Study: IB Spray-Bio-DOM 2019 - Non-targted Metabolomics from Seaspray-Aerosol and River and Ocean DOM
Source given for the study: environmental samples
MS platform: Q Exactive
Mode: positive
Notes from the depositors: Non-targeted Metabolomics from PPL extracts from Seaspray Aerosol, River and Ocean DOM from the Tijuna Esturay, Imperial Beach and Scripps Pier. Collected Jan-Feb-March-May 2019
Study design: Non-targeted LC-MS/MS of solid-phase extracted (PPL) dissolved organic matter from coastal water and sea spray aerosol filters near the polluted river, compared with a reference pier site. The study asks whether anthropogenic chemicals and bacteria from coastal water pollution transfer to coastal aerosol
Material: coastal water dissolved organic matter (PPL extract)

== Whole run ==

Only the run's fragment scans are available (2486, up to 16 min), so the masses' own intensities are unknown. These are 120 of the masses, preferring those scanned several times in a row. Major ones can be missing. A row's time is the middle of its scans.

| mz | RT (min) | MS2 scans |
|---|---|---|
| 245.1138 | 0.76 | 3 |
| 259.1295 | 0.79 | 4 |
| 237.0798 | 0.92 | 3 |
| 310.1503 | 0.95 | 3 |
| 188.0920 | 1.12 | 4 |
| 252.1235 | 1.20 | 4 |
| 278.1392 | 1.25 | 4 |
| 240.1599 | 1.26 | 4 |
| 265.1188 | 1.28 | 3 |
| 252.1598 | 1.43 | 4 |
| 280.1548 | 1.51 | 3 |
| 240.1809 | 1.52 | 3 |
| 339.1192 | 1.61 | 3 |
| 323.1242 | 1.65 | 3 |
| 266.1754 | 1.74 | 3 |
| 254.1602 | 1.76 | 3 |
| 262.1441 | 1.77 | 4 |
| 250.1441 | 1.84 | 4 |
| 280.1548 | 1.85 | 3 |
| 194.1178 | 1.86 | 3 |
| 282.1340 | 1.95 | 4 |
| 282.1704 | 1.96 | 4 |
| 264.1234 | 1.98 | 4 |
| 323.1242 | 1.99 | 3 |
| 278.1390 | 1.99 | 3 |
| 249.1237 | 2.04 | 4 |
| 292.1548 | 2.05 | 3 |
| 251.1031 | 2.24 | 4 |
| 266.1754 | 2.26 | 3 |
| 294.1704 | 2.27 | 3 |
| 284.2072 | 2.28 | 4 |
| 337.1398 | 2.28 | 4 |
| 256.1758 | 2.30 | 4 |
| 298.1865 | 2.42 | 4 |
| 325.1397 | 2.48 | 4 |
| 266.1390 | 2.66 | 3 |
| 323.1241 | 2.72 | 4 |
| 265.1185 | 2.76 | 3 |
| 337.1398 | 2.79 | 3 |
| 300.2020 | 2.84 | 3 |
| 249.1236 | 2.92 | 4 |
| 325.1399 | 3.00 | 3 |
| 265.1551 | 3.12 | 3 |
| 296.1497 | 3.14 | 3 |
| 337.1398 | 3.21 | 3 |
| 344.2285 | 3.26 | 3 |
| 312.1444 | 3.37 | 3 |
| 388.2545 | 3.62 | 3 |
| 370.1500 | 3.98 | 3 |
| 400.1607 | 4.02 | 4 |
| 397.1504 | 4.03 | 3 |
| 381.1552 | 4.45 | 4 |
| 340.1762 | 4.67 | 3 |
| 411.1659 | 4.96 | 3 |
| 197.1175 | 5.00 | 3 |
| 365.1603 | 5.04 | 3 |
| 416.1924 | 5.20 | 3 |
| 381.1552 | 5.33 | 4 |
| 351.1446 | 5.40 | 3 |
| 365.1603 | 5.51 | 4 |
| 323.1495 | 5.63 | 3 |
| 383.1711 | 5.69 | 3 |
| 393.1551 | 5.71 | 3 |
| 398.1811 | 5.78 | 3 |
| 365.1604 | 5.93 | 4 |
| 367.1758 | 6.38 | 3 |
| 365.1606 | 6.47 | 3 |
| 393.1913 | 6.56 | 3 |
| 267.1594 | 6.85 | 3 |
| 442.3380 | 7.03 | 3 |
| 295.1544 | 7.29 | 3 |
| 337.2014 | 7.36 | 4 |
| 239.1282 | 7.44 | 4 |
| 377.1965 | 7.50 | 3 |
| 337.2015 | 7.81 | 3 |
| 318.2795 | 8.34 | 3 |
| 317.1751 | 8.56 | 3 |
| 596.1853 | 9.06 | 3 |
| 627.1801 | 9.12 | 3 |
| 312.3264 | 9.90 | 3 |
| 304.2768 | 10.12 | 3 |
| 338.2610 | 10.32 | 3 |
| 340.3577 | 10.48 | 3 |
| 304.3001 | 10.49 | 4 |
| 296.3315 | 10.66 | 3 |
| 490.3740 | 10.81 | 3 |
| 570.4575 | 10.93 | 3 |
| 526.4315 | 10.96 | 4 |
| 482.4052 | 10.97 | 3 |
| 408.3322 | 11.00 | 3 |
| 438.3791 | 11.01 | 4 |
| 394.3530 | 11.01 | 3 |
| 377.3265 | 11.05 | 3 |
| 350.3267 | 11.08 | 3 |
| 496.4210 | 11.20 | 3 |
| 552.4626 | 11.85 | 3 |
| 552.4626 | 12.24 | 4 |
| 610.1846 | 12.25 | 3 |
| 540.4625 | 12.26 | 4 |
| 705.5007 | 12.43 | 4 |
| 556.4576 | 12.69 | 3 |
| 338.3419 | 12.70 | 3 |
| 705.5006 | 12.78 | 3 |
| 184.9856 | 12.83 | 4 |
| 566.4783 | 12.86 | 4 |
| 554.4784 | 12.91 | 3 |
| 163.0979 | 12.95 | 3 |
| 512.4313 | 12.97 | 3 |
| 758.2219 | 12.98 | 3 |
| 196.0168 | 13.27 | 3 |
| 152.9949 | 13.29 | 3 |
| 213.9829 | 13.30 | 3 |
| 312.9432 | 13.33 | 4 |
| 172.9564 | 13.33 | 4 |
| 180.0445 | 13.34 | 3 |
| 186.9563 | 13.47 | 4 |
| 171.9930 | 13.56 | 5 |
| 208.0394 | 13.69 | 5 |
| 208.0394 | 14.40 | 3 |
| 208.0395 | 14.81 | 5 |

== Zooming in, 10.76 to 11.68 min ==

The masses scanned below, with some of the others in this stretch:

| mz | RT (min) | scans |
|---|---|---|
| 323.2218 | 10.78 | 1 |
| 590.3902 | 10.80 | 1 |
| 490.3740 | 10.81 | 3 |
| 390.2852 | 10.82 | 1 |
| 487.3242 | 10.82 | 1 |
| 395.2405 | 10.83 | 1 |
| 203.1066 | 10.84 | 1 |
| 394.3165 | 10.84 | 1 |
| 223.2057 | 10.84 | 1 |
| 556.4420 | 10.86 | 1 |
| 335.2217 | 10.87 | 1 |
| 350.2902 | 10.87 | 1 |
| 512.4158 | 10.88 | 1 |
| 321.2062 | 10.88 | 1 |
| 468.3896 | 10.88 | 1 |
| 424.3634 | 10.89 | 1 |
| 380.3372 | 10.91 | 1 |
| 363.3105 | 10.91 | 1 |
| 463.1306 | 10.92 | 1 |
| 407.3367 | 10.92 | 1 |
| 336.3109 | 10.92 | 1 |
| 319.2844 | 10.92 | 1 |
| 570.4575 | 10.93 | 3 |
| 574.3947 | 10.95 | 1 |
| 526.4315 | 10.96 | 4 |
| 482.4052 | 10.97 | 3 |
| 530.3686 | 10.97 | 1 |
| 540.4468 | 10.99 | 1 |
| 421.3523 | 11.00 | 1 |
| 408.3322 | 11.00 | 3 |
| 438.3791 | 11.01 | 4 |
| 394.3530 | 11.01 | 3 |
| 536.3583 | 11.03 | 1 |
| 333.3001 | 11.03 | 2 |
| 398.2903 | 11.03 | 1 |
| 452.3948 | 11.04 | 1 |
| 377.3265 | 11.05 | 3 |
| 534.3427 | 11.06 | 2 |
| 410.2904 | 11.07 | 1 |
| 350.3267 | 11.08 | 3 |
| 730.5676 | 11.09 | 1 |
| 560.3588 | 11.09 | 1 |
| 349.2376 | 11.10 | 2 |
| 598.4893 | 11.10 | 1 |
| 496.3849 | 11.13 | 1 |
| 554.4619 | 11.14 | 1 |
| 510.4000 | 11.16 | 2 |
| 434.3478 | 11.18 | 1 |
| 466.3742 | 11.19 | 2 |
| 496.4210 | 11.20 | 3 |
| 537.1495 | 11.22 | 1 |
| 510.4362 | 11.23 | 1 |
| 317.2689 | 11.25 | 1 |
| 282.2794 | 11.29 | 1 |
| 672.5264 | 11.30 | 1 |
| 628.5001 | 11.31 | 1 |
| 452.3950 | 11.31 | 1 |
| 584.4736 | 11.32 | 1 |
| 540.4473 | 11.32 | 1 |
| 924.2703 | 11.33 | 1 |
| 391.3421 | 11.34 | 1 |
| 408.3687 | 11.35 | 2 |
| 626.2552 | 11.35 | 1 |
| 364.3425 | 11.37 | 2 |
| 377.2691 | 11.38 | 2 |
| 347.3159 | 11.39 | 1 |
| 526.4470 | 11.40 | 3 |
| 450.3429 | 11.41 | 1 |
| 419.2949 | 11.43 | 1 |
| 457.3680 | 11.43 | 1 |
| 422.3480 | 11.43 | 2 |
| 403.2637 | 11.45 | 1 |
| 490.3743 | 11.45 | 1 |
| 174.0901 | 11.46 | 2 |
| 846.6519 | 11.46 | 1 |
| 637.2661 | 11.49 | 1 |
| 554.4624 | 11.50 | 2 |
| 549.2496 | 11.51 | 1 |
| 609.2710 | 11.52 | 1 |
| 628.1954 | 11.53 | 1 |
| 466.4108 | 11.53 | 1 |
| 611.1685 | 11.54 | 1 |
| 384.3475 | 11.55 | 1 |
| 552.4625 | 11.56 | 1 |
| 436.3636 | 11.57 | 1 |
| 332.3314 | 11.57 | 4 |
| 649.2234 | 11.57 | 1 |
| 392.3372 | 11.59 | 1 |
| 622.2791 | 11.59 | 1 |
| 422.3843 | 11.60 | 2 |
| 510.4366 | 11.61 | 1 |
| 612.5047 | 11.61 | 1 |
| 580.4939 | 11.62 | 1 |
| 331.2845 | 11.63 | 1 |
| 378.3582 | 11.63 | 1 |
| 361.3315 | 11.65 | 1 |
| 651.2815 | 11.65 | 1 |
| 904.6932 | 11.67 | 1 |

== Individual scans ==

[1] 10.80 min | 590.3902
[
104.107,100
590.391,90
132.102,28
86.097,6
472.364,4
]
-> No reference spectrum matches. Formula candidates: C30H56NO10+, score 0.83. Small ions: 132.102 C6H14NO2+, 104.107 C5H14NO+, 86.097 C5H12N+.

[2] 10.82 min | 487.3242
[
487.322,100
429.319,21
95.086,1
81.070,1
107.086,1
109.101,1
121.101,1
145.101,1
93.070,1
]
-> Tentative composition C24H48NaO8+. Another ion of the same compound would help confirm this.
Peak formulas, by exact mass:
95.086 = C7H11+
429.319 = C22H46NaO6+ (loss of C2H2O2)
487.322 = C24H48NaO8+ precursor

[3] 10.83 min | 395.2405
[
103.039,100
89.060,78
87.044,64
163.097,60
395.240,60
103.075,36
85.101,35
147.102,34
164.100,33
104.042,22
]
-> Ion C20H36NaO6+, likely [M+Na]+ of C20H36O6; structure open. A better scan would help confirm this.
Peak formulas, by exact mass:
85.101 = C6H13+
87.044 = C4H7O2+
89.060 = C4H9O2+
103.039 = C4H7O3+
103.075 = C5H11O2+
147.102 = C7H15O3+
163.097 = C7H15O4+
395.240 = C20H36NaO6+ precursor

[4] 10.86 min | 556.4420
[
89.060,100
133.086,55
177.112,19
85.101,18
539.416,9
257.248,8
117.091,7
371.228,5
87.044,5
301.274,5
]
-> [M+NH4]+ of C28H58O9; a weak lead is Octaethylene glycol monododecyl ether, CCCCCCCCCCCCOCCOCCOCCOCCOCCOCCOCCOCCO or something close to it. Class: Organooxygen compounds.
Peak formulas, by exact mass:
85.101 = C6H13+
87.044 = C4H7O2+
89.060 = C4H9O2+
117.091 = C6H13O2+
133.086 = C6H13O3+
177.112 = C8H17O4+
257.248 = C16H33O2+
301.274 = C18H37O3+
371.228 = C16H35O9+ (loss of C12H27N)
539.416 = C28H59O9+ (loss of NH3)

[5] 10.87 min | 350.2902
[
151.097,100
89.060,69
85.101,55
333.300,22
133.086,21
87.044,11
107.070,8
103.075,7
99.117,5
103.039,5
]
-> Tentative composition C18H40NO5+.
Peak formulas, by exact mass:
85.101 = C6H13+
87.044 = C4H7O2+
99.117 = C7H15+
103.039 = C4H7O3+
103.075 = C5H11O2+
107.070 = C4H11O3+
151.097 = C6H15O4+ (loss of C12H25NO)

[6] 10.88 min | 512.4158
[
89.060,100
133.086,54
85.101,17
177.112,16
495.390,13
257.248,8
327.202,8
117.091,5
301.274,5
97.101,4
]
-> Likely Dodecylheptaglycol, CCCCCCCCCCCCOCCOCCOCCOCCOCCOCCOCCO or a close isomer (C26H54O8, [M+NH4]+). Class: Organooxygen compounds.
Peak formulas, by exact mass:
85.101 = C6H13+
89.060 = C4H9O2+
97.101 = C7H13+
117.091 = C6H13O2+
133.086 = C6H13O3+
177.112 = C8H17O4+
257.248 = C16H33O2+
327.202 = C14H31O8+ (loss of C12H27N)
495.390 = C26H55O8+ (loss of NH3)

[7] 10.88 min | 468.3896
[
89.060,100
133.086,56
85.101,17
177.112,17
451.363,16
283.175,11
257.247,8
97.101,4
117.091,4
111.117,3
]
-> Ion C24H54NO7+, likely [M+NH4]+ of C24H50O7; structure open.
Chance of each structure for C24H50O7 [M+NH4]+:
Hexaethylene glycol monododecyl ether, CCCCCCCCCCCCOCCOCCOCCOCCOCCOCCO, p=0.38
CCCCCCCCCCC(C)OCCOCCOCCOCCOCCOCCO (in silico), p=0.05
something else, p=0.57
Peak formulas, by exact mass:
85.101 = C6H13+
97.101 = C7H13+
257.247 = C16H33O2+
283.175 = C12H27O7+ (loss of C12H27N)
451.363 = C24H51O7+ (loss of NH3)

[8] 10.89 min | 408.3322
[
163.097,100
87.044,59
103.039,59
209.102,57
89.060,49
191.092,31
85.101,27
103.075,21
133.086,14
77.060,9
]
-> [M+NH4]+ of C21H42O6; a weak lead is 2-[2-[2-(2-tridecoxyethoxy)ethoxy]ethoxy]acetic acid, CCCCCCCCCCCCCOCCOCCOCCOCC(=O)O or something close to it.
Peak formulas, by exact mass:
77.060 = C3H9O2+
85.101 = C6H13+
87.044 = C4H7O2+
103.039 = C4H7O3+
103.075 = C5H11O2+
163.097 = C7H15O4+
191.092 = C8H15O5+
209.102 = C8H17O6+ (loss of C13H29N)

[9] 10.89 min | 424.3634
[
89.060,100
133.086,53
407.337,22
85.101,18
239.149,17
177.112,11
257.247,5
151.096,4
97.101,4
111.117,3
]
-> Likely Laureth-5, CCCCCCCCCCCCOCCOCCOCCOCCOCCO or a close isomer (C22H46O6, [M+NH4]+).
Peak formulas, by exact mass:
85.101 = C6H13+
239.149 = C10H23O6+ (loss of C12H27N)
407.337 = C22H47O6+ (loss of NH3)

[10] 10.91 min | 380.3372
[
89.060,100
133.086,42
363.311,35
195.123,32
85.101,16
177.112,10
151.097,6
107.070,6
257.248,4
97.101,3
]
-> Likely 3,6,9,12-Tetraoxatetracosan-1-ol, CCCCCCCCCCCCOCCOCCOCCOCCO or a close isomer (C20H42O5, [M+NH4]+). Class: Organooxygen compounds.
Peak formulas, by exact mass:
85.101 = C6H13+
107.070 = C4H11O3+
151.097 = C6H15O4+
195.123 = C8H19O5+ (loss of C12H27N)
363.311 = C20H43O5+ (loss of NH3)

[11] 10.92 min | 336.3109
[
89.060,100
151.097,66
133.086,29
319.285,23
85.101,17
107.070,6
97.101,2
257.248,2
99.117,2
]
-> Likely Triethylene Glycol Monododecyl Ether, CCCCCCCCCCCCOCCOCCOCCO or a close isomer (C18H38O4, [M+NH4]+).
Peak formulas, by exact mass:
85.101 = C6H13+
107.070 = C4H11O3+
151.097 = C6H15O4+ (loss of C12H27N)
319.285 = C18H39O4+ (loss of NH3)

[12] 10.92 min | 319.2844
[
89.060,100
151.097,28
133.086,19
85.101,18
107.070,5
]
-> Comes out with scan 11, and the two masses fit one molecule, C18H38O4, as [M+NH4]+ there and [M+H]+ here. Triethylene Glycol Monododecyl Ether, C18H38O4, [M+H]+, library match (level 2). SMILES CCCCCCCCCCCCOCCOCCOCCO Chain, branch and double-bond positions are not determined.
Peak formulas, by exact mass:
85.101 = C6H13+
107.070 = C4H11O3+
151.097 = C6H15O4+ (loss of C12H24)

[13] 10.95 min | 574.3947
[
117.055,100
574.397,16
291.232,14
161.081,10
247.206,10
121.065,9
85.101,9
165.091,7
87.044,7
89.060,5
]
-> [M+NH4]+ of C30H52O9; a weak lead is CCCCCCCCCc1ccc(OCCOCCOCCOCCOCCOCCOCC(=O)OC)cc1 or something close to it. Class: Phenol ethers.
Chance of each structure for C30H52O9 [M+NH4]+:
CCCCCCCCCc1ccc(OCCOCCOCCOCCOCCOCCOCC(=O)OC)cc1, p=0.41
CCCCCCCCCc1ccc(OCCOCCOCCOCCOCCOCCOCCC(=O)O)cc1, p=0.19
something else, p=0.40
Peak formulas, by exact mass:
85.101 = C6H13+
87.044 = C4H7O2+
89.060 = C4H9O2+
117.055 = C5H9O3+
121.065 = C8H9O+
161.081 = C7H13O4+
165.091 = C10H13O2+
247.206 = C17H27O+
291.232 = C19H31O2+
574.397 = C30H56NO9+ precursor

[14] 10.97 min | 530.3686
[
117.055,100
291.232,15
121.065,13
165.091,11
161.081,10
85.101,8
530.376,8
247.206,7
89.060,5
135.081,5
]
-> [M+NH4]+ of C28H48O8; a weak lead is CCCCCCCCCc1ccc(OCCOCCOCCOCCOCCOCC(=O)OC)cc1 or something close to it.
Chance of each structure for C28H48O8 [M+NH4]+:
CCCCCCCCCc1ccc(OCCOCCOCCOCCOCCOCC(=O)OC)cc1, p=0.27
CCCCCCC(C)(C)c1ccc(OCCOCCOCCOCCOCCOCC(=O)OC)cc1 (in silico), p=0.09
something else, p=0.64
Peak formulas, by exact mass:
85.101 = C6H13+
117.055 = C5H9O3+
121.065 = C8H9O+
135.081 = C9H11O+
161.081 = C7H13O4+
165.091 = C10H13O2+
247.206 = C17H27O+
291.232 = C19H31O2+
530.376 = C28H52NO8+ precursor

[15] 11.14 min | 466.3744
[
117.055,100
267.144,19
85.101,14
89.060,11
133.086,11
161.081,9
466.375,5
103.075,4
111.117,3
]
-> [M+NH4]+ of C24H48O7; a weak lead is CCCCCCCCCCCCCOCCOCCOCCOCCOCC(=O)OC or something close to it. Class: Carboxylic acids and derivatives.
Peak formulas, by exact mass:
85.101 = C6H13+
117.055 = C5H9O3+
161.081 = C7H13O4+
267.144 = C11H23O7+ (loss of C13H29N)
466.375 = C24H52NO7+ precursor

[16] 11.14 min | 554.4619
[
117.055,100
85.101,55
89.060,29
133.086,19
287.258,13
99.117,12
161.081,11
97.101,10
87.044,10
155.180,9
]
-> Ion C29H64NO8+, likely [M+NH4]+ of C29H60O8; structure open. Class: Organooxygen compounds.
Peak formulas, by exact mass:
85.101 = C6H13+
87.044 = C4H7O2+
97.101 = C7H13+
99.117 = C7H15+
117.055 = C5H9O3+
155.180 = C11H23+
161.081 = C7H13O4+
287.258 = C17H35O3+

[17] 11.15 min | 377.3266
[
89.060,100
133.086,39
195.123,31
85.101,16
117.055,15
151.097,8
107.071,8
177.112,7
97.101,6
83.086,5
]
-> [M+H]+ of C21H44O5; a weak lead is 2-[2-[2-(2-tridecoxyethoxy)ethoxy]ethoxy]ethanol, CCCCCCCCCCCCCOCCOCCOCCOCCO or something close to it.
Peak formulas, by exact mass:
83.086 = C6H11+
85.101 = C6H13+
97.101 = C7H13+
107.071 = C4H11O3+
117.055 = C5H9O3+
151.097 = C6H15O4+
195.123 = C8H19O5+ (loss of C13H26)

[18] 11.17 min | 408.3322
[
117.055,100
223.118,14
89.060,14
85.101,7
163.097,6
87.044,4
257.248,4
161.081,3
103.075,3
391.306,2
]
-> Likely methyl 2-[2-[2-(2-dodecoxyethoxy)ethoxy]ethoxy]acetate, CCCCCCCCCCCCOCCOCCOCCOCC(=O)OC or a close isomer (C21H42O6, [M+NH4]+).
Peak formulas, by exact mass:
85.101 = C6H13+
87.044 = C4H7O2+
117.055 = C5H9O3+
163.097 = C7H15O4+
223.118 = C9H19O6+ (loss of C12H27N)

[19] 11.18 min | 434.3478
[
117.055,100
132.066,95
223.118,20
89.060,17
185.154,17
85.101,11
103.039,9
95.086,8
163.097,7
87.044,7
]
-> Tentative composition C23H48NO6+.
Peak formulas, by exact mass:
85.101 = C6H13+
87.044 = C4H7O2+
95.086 = C7H11+
103.039 = C4H7O3+
117.055 = C5H9O3+
163.097 = C7H15O4+
185.154 = C11H21O2+
223.118 = C9H19O6+

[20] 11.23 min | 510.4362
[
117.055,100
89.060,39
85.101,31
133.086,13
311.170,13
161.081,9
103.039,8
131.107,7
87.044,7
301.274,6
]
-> Ion C27H60NO7+, likely [M+NH4]+ of C27H56O7; structure open. Class: Organooxygen compounds.
Chance of each structure for C27H56O7 [M+NH4]+:
CCCCCCCCCCCCOCC(C)OCC(C)OCC(C)OCCOCCOCCO, p=0.18
CCCCCCCCCCCCCCCOCCOCCOCCOCCOCCOCCO, p=0.05
something else, p=0.77
Peak formulas, by exact mass:
85.101 = C6H13+
87.044 = C4H7O2+
103.039 = C4H7O3+
117.055 = C5H9O3+
131.107 = C7H15O2+
161.081 = C7H13O4+

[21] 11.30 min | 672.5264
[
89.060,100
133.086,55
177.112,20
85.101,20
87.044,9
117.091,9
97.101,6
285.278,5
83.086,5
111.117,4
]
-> Ion C34H74NO11+, likely [M+NH4]+ of C34H70O11; structure open. Class: Organooxygen compounds.
Chance of each structure for C34H70O11 [M+NH4]+:
CCCCCCCCCCCCCCOCCOCCOCCOCCOCCOCCOCCOCCOCCOCCO, p=0.50
something else, p=0.50
Peak formulas, by exact mass:
83.086 = C6H11+
85.101 = C6H13+
87.044 = C4H7O2+
89.060 = C4H9O2+
97.101 = C7H13+
111.117 = C8H15+
117.091 = C6H13O2+
133.086 = C6H13O3+
177.112 = C8H17O4+
285.278 = C18H37O2+

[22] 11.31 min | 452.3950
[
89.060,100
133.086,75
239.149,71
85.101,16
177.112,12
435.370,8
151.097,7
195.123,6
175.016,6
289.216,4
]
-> [M+NH4]+ of C24H50O6; a weak lead is CCCCCCCCCCCCCCOCCOCCOCCOCCOCCO or something close to it. Class: Organooxygen compounds.
Chance of each structure for C24H50O6 [M+NH4]+:
CCCCCCCCCCCCCCOCCOCCOCCOCCOCCO, p=0.43
something else, p=0.57
Peak formulas, by exact mass:
85.101 = C6H13+
151.097 = C6H15O4+
195.123 = C8H19O5+
239.149 = C10H23O6+
435.370 = C24H51O6+ (loss of NH3)

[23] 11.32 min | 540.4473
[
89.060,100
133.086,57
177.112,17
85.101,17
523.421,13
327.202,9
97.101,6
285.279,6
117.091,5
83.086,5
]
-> Ion C28H62NO8+, likely [M+NH4]+ of C28H58O8; structure open. Class: Organooxygen compounds.
Chance of each structure for C28H58O8 [M+NH4]+:
CCCCCCCCCCCCCCOCCOCCOCCOCCOCCOCCOCCO, p=0.50
something else, p=0.50
Peak formulas, by exact mass:
83.086 = C6H11+
85.101 = C6H13+
97.101 = C7H13+
117.091 = C6H13O2+
285.279 = C18H37O2+
327.202 = C14H31O8+
523.421 = C28H59O8+ (loss of NH3)

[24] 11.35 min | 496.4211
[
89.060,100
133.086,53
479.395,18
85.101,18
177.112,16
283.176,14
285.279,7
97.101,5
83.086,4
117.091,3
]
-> [M+NH4]+ of C26H54O7; a weak lead is 3,6,9,12,15,18-Hexaoxadotriacontan-1-ol, CCCCCCCCCCCCCCOCCOCCOCCOCCOCCOCCO or something close to it. Class: Organooxygen compounds.
Chance of each structure for C26H54O7 [M+NH4]+:
3,6,9,12,15,18-Hexaoxadotriacontan-1-ol, CCCCCCCCCCCCCCOCCOCCOCCOCCOCCOCCO, p=0.46
something else, p=0.54
Peak formulas, by exact mass:
85.101 = C6H13+
97.101 = C7H13+
283.176 = C12H27O7+
479.395 = C26H55O7+ (loss of NH3)

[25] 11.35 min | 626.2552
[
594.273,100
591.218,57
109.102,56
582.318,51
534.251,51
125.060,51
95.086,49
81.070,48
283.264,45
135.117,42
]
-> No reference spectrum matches. No formula scored well. Losses from the precursor: H2O + NH3 to 591.218. Small ions: 135.117 C10H15+, 125.060 C7H9O2+, 109.102 C8H13+, 95.086 C7H11+, 81.070 C6H9+.

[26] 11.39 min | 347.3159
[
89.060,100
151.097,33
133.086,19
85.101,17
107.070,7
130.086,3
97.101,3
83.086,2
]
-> Ion formula C20H43O4+; adduct and structure open.
Peak formulas, by exact mass:
85.101 = C6H13+
107.070 = C4H11O3+
151.097 = C6H15O4+ (loss of C14H28)

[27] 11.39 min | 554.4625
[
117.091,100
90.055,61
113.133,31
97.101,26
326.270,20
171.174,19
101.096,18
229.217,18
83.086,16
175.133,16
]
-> Ion formula C29H64NO8+; adduct and structure open. Class: Organooxygen compounds. A better scan would help confirm this.
Peak formulas, by exact mass:
83.086 = C6H11+
97.101 = C7H13+
101.096 = C6H13O+
113.133 = C8H17+
117.091 = C6H13O2+
171.174 = C11H23O+
175.133 = C9H19O3+
229.217 = C14H29O2+

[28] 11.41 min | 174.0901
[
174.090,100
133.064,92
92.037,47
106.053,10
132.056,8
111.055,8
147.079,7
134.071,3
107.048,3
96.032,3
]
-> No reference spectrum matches. No formula scored well. Small ions: 132.056 C7H6N3+.

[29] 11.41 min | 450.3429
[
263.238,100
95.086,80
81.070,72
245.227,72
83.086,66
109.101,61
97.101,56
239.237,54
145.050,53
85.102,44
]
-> Ion C23H48NO7+, likely [M+NH4]+ of C23H44O7; structure open. A better scan would help confirm this.
Peak formulas, by exact mass:
81.070 = C6H9+
83.086 = C6H11+
85.102 = C6H13+
95.086 = C7H11+
97.101 = C7H13+
109.101 = C8H13+
145.050 = C6H9O4+
239.237 = C16H31O+
245.227 = C18H29+

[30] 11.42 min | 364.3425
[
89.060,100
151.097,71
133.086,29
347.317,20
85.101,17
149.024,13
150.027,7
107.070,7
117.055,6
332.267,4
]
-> [M+NH4]+ of C20H42O4; a weak lead is 2-[2-(2-tetradecoxyethoxy)ethoxy]ethanol, CCCCCCCCCCCCCCOCCOCCOCCO or something close to it. Class: Organooxygen compounds.
Chance of each structure for C20H42O4 [M+NH4]+:
2-[2-(2-tetradecoxyethoxy)ethoxy]ethanol, CCCCCCCCCCCCCCOCCOCCOCCO, p=0.45
something else, p=0.55
Peak formulas, by exact mass:
85.101 = C6H13+
107.070 = C4H11O3+
117.055 = C5H9O3+
151.097 = C6H15O4+
347.317 = C20H43O4+ (loss of NH3)

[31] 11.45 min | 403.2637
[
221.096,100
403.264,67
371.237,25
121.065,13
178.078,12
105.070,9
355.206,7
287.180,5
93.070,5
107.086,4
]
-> Tentative composition C28H35O2+.
Peak formulas, by exact mass:
93.070 = C7H9+
105.070 = C8H9+
107.086 = C8H11+
121.065 = C8H9O+
178.078 = C14H10+•
221.096 = C16H13O+ (loss of C12H22O)
287.180 = C22H23+ (loss of C6H12O2)
355.206 = C26H27O+
371.237 = C27H31O+ (loss of CH4O)
403.264 = C28H35O2+ precursor

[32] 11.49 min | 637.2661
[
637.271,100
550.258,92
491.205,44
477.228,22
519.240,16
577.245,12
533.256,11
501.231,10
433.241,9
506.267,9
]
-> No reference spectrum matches. Formula candidates: C36H37N4O7+, score 0.21. Losses from the precursor: C2H4O2 to 577.245.

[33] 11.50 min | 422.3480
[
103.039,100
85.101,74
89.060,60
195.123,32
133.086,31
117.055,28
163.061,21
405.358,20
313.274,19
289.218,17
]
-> Tentative composition C22H48NO6+.
Peak formulas, by exact mass:
85.101 = C6H13+
103.039 = C4H7O3+
117.055 = C5H9O3+
163.061 = C6H11O5+
195.123 = C8H19O5+
313.274 = C19H37O3+

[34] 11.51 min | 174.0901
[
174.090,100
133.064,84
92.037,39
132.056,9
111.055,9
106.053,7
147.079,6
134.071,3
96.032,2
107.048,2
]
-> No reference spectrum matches. No formula scored well. Small ions: 132.056 C7H6N3+.

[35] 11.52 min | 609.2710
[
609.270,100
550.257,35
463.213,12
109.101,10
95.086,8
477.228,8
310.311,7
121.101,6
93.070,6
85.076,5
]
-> Tentative composition C35H37N4O6+.
Chance of each structure for C35H36N4O6 [M+H]+:
C=Cc1c2[nH]c(c1C)C=C1NC(=C3c4[nH]c(c(C)c4C(=O)C3C3O[O+]3C)C=c3[n-]c(c(C=O)c3CC)=C2)C(CCC(=O)O)C1C, p=0.17
something else, p=0.83
Peak formulas, by exact mass:
85.076 = C4H9N2+
93.070 = C7H9+
95.086 = C7H11+
109.101 = C8H13+
121.101 = C9H13+
463.213 = C29H27N4O2+ (loss of C6H10O4)
609.270 = C35H37N4O6+ precursor

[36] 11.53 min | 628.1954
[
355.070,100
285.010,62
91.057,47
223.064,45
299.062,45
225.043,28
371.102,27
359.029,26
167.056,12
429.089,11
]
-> Likely siloxane background ion.

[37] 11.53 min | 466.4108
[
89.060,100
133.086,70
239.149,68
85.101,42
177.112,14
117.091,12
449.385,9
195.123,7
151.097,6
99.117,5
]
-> [M+NH4]+ of C25H52O6; a weak lead is CCCCCCCCCCCCCCCOCCOCCOCCOCCOCCO or something close to it. Class: Organooxygen compounds.
Peak formulas, by exact mass:
85.101 = C6H13+
99.117 = C7H15+
117.091 = C6H13O2+
151.097 = C6H15O4+
195.123 = C8H19O5+
239.149 = C10H23O6+
449.385 = C25H53O6+ (loss of NH3)

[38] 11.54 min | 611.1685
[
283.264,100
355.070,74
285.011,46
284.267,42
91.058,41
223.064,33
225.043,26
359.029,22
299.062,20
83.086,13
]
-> Likely siloxane background ion. A better scan would help confirm this.

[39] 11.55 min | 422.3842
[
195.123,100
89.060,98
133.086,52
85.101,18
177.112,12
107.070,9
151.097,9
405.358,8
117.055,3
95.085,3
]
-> [M+NH4]+ of C23H48O5; a weak lead is 2-[2-[2-(2-pentadecoxyethoxy)ethoxy]ethoxy]ethanol, CCCCCCCCCCCCCCCOCCOCCOCCOCCO or something close to it. Class: Organooxygen compounds.
Peak formulas, by exact mass:
85.101 = C6H13+
107.070 = C4H11O3+
151.097 = C6H15O4+
195.123 = C8H19O5+
405.358 = C23H49O5+ (loss of NH3)

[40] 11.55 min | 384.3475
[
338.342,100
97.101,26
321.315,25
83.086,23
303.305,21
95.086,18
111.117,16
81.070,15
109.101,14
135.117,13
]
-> Ion C23H46NO3+, likely [M+H]+ of C23H45NO3; structure open.
Chance of each structure for C23H45NO3 [M+H]+:
23-amino-23-oxotricosanoic acid, NC(=O)CCCCCCCCCCCCCCCCCCCCCC(=O)O, p=0.14
something else, p=0.86
Peak formulas, by exact mass:
81.070 = C6H9+
83.086 = C6H11+
95.086 = C7H11+
97.101 = C7H13+
109.101 = C8H13+
111.117 = C8H15+
135.117 = C10H15+
303.305 = C22H39+
321.315 = C22H41O+ (loss of CH5NO2)
338.342 = C22H44NO+ (loss of CH2O2)

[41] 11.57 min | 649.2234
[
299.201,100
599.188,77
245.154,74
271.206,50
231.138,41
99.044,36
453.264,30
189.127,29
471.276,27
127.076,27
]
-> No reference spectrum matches. No formula scored well. Small ions: 127.076 C7H11O2+, 99.044 C5H7O2+.

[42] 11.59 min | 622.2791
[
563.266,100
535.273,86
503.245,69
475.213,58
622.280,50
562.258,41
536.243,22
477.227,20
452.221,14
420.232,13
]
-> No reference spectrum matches. Formula candidates: C38H40NO7+, score 0.08. Losses from the precursor: C2H4O2 to 562.258.

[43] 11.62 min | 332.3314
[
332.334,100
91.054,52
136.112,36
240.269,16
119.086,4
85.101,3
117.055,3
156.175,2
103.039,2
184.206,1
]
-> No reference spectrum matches. Formula candidates: C23H42N+, score 0.89. Under C23H42N+: fragments: 240.269 C16H34N+, 156.175 C10H22N+, 136.112 C9H14N+, 119.086 C9H11+, 91.054 C7H7+, 85.101 C6H13+.

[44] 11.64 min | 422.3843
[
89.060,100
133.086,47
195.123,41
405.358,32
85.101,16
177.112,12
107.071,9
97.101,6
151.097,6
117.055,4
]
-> [M+NH4]+ of C23H48O5; a weak lead is 2-[2-[2-(2-pentadecoxyethoxy)ethoxy]ethoxy]ethanol, CCCCCCCCCCCCCCCOCCOCCOCCOCCO or something close to it. Class: Organooxygen compounds.
Peak formulas, by exact mass:
85.101 = C6H13+
97.101 = C7H13+
107.071 = C4H11O3+
117.055 = C5H9O3+
151.097 = C6H15O4+
195.123 = C8H19O5+
405.358 = C23H49O5+ (loss of NH3)

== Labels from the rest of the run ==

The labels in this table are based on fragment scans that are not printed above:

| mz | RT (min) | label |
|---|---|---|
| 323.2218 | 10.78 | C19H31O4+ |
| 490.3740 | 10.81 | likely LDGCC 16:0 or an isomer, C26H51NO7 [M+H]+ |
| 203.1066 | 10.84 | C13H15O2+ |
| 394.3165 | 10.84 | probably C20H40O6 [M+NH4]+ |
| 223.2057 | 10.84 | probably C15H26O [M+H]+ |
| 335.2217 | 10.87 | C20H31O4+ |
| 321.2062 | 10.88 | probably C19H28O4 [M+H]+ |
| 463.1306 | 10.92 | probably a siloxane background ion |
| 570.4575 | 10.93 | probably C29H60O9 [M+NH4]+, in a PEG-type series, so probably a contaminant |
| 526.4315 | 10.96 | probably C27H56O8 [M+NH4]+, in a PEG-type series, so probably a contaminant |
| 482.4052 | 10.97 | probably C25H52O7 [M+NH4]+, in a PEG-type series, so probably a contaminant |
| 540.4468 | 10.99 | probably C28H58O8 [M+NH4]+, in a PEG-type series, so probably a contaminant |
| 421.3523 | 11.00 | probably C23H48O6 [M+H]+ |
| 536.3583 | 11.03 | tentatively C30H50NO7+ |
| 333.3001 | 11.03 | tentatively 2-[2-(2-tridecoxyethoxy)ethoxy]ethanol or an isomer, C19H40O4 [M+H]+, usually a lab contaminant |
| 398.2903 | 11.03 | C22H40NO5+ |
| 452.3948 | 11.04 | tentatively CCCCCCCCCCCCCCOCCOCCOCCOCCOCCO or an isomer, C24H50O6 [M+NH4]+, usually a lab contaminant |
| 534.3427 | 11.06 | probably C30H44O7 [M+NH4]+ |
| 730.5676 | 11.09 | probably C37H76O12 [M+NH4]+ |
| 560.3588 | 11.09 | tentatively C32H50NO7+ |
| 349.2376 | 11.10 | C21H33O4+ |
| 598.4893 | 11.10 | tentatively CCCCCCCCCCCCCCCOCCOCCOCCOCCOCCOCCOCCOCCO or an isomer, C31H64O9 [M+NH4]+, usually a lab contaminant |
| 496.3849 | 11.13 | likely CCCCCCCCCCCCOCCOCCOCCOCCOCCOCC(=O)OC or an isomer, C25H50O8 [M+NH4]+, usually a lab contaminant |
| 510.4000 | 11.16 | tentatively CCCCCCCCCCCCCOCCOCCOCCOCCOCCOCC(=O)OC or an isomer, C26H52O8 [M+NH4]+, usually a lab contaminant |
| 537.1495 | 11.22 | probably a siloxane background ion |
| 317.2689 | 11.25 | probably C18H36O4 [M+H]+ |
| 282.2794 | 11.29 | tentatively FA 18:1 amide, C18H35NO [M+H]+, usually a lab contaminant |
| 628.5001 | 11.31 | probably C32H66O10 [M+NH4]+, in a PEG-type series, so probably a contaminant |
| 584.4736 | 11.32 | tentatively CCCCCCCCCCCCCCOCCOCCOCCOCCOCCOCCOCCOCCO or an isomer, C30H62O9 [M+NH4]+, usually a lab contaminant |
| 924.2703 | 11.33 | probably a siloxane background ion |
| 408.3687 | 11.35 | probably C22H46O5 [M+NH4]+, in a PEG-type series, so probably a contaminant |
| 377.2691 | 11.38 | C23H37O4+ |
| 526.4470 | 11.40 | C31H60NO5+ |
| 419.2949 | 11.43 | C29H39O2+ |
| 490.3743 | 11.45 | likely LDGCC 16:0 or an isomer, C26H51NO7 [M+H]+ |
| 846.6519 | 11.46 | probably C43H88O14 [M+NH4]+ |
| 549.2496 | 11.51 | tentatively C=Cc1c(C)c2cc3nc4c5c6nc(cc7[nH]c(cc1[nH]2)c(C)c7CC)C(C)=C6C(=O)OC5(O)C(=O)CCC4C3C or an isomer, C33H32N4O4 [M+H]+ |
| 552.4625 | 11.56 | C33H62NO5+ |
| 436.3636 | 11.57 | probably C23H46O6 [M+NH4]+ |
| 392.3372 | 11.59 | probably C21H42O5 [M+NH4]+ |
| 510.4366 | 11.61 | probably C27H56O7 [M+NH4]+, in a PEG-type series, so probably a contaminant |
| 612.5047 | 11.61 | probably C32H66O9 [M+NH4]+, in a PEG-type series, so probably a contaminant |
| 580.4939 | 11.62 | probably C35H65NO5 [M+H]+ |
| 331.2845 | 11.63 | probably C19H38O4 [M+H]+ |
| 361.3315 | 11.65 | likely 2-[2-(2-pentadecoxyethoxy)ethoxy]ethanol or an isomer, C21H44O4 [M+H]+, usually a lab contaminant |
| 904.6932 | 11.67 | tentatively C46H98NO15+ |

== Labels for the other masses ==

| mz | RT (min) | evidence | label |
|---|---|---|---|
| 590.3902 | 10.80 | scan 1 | not assigned |
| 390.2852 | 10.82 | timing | probably [M+NH4]+ of the molecule that gives 395.2405 (C20H36O6) |
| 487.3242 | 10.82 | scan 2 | tentatively C24H48NaO8+ |
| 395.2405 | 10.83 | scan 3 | probably C20H36O6 [M+Na]+ |
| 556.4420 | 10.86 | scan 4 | tentatively Octaethylene glycol monododecyl ether or an isomer, C28H58O9 [M+NH4]+, usually a lab contaminant |
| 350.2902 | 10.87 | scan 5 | tentatively C18H40NO5+ |
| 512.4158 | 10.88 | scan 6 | likely Dodecylheptaglycol or an isomer, C26H54O8 [M+NH4]+, usually a lab contaminant |
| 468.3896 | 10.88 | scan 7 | probably C24H50O7 [M+NH4]+, in a PEG-type series, so probably a contaminant |
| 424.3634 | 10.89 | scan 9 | likely Laureth-5 or an isomer, C22H46O6 [M+NH4]+, usually a lab contaminant |
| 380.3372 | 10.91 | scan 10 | likely 3,6,9,12-Tetraoxatetracosan-1-ol or an isomer, C20H42O5 [M+NH4]+, usually a lab contaminant |
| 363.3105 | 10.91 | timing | probably [M+H]+ of the molecule that gives 380.3372 (likely 3,6,9,12-Tetraoxatetracosan-1-ol or an isomer), usually a lab contaminant |
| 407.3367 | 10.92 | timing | probably [M+H]+ of the molecule that gives 424.3634 (likely Laureth-5 or an isomer), usually a lab contaminant |
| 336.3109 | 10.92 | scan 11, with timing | probably [M+NH4]+ of the molecule that gives 319.2844 (putatively Triethylene Glycol Monododecyl Ether or an isomer), usually a lab contaminant |
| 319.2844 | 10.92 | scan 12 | putatively Triethylene Glycol Monododecyl Ether or an isomer, C18H38O4 [M+H]+, usually a lab contaminant |
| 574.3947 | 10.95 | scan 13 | tentatively CCCCCCCCCc1ccc(OCCOCCOCCOCCOCCOCCOCC(=O)OC)cc1 or an isomer, C30H52O9 [M+NH4]+, usually a lab contaminant |
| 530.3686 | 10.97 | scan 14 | tentatively CCCCCCCCCc1ccc(OCCOCCOCCOCCOCCOCC(=O)OC)cc1 or an isomer, C28H48O8 [M+NH4]+, usually a lab contaminant |
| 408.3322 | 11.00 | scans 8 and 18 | likely methyl 2-[2-[2-(2-dodecoxyethoxy)ethoxy]ethoxy]acetate or an isomer, C21H42O6 [M+NH4]+, usually a lab contaminant |
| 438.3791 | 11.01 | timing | probably [M+NH4]+ of the molecule that gives 421.3523 (C23H48O6) |
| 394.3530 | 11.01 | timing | probably [M+NH4]+ of the molecule that gives 377.3265 (C21H44O5), usually a lab contaminant |
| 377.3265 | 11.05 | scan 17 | tentatively 2-[2-[2-(2-tridecoxyethoxy)ethoxy]ethoxy]ethanol or an isomer, C21H44O5 [M+H]+, usually a lab contaminant |
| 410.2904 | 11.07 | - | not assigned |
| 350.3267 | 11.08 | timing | probably [M+NH4]+ of the molecule that gives 333.3001 (tentatively 2-[2-(2-tridecoxyethoxy)ethoxy]ethanol or an isomer), usually a lab contaminant |
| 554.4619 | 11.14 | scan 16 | probably C29H60O8 [M+NH4]+, in a PEG-type series, so probably a contaminant |
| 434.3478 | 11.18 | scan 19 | tentatively C23H48NO6+ |
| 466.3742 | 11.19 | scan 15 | tentatively CCCCCCCCCCCCCOCCOCCOCCOCCOCC(=O)OC or an isomer, C24H48O7 [M+NH4]+, usually a lab contaminant |
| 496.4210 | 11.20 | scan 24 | tentatively 3,6,9,12,15,18-Hexaoxadotriacontan-1-ol or an isomer, C26H54O7 [M+NH4]+, usually a lab contaminant |
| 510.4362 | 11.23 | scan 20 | probably C27H56O7 [M+NH4]+, in a PEG-type series, so probably a contaminant |
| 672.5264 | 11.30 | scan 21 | probably C34H70O11 [M+NH4]+, in a PEG-type series, so probably a contaminant |
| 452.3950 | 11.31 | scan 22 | tentatively CCCCCCCCCCCCCCOCCOCCOCCOCCOCCO or an isomer, C24H50O6 [M+NH4]+, usually a lab contaminant |
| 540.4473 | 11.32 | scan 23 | probably C28H58O8 [M+NH4]+, in a PEG-type series, so probably a contaminant |
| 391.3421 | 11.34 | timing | probably [M+H]+ of the molecule that gives 408.3687 (C22H46O5), in a PEG-type series, so probably a contaminant |
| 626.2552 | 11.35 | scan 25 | not assigned |
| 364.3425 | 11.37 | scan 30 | tentatively 2-[2-(2-tetradecoxyethoxy)ethoxy]ethanol or an isomer, C20H42O4 [M+NH4]+, usually a lab contaminant |
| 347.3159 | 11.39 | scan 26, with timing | probably [M+H]+ of the molecule that gives 364.3425 (tentatively 2-[2-(2-tetradecoxyethoxy)ethoxy]ethanol or an isomer), usually a lab contaminant |
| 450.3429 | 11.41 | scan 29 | probably C23H44O7 [M+NH4]+ |
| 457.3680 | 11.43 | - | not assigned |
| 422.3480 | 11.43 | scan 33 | tentatively C22H48NO6+ |
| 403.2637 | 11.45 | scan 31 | tentatively C28H35O2+ |
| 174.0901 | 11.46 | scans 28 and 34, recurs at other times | not assigned (perhaps background, or a peak's tail) |
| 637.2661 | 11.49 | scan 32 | not assigned |
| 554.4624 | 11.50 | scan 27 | probably C29H64NO8+, in a PEG-type series, so probably a contaminant |
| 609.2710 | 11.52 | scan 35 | tentatively C35H37N4O6+ |
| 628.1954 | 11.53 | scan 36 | probably a siloxane background ion |
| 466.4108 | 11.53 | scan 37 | tentatively CCCCCCCCCCCCCCCOCCOCCOCCOCCOCCO or an isomer, C25H52O6 [M+NH4]+, usually a lab contaminant |
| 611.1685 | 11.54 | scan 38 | probably a siloxane background ion |
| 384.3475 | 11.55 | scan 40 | probably C23H45NO3 [M+H]+ |
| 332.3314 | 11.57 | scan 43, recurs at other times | not assigned (perhaps background, or a peak's tail) |
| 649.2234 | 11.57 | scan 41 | not assigned |
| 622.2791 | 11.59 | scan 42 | not assigned |
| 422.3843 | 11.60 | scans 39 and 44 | tentatively 2-[2-[2-(2-pentadecoxyethoxy)ethoxy]ethoxy]ethanol or an isomer, C23H48O5 [M+NH4]+, usually a lab contaminant |
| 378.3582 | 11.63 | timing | probably [M+NH4]+ of the molecule that gives 361.3315 (likely 2-[2-(2-pentadecoxyethoxy)ethoxy]ethanol or an isomer), usually a lab contaminant |
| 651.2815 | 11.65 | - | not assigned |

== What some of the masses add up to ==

- At 10.83 min, 2 masses probably come from one molecule, C20H36O6: 395.2405 [M+Na]+ and 390.2852 [M+NH4]+.
- At 10.89 min, 2 masses probably come from one molecule, likely Laureth-5 or an isomer (C22H46O6), usually a lab contaminant: 424.3634 [M+NH4]+ and 407.3367 [M+H]+.
- At 10.91 min, 2 masses probably come from one molecule, likely 3,6,9,12-Tetraoxatetracosan-1-ol or an isomer (C20H42O5), usually a lab contaminant: 380.3372 [M+NH4]+ and 363.3105 [M+H]+.
- At 10.92 min, 2 masses probably come from one molecule, putatively Triethylene Glycol Monododecyl Ether or an isomer (C18H38O4), usually a lab contaminant: 319.2844 [M+H]+ and 336.3109 [M+NH4]+.
- At 11.00 min, 2 masses probably come from one molecule, C23H48O6: 421.3523 [M+H]+ and 438.3791 [M+NH4]+.
- At 11.03 min, 2 masses probably come from one molecule, tentatively 2-[2-(2-tridecoxyethoxy)ethoxy]ethanol or an isomer (C19H40O4), usually a lab contaminant: 333.3001 [M+H]+ and 350.3267 [M+NH4]+.
- At 11.05 min, 2 masses probably come from one molecule, tentatively 2-[2-[2-(2-tridecoxyethoxy)ethoxy]ethoxy]ethanol or an isomer (C21H44O5), usually a lab contaminant: 377.3265 [M+H]+ and 394.3530 [M+NH4]+.
- At 11.35 min, 2 masses probably come from one molecule, C22H46O5, in a PEG-type series, so probably a contaminant: 408.3687 [M+NH4]+ and 391.3421 [M+H]+.
- At 11.37 min, 2 masses probably come from one molecule, tentatively 2-[2-(2-tetradecoxyethoxy)ethoxy]ethanol or an isomer (C20H42O4), usually a lab contaminant: 364.3425 [M+NH4]+ and 347.3159 [M+H]+.
- At 11.65 min, 2 masses probably come from one molecule, likely 2-[2-(2-pentadecoxyethoxy)ethoxy]ethanol or an isomer (C21H44O4), usually a lab contaminant: 361.3315 [M+H]+ and 378.3582 [M+NH4]+.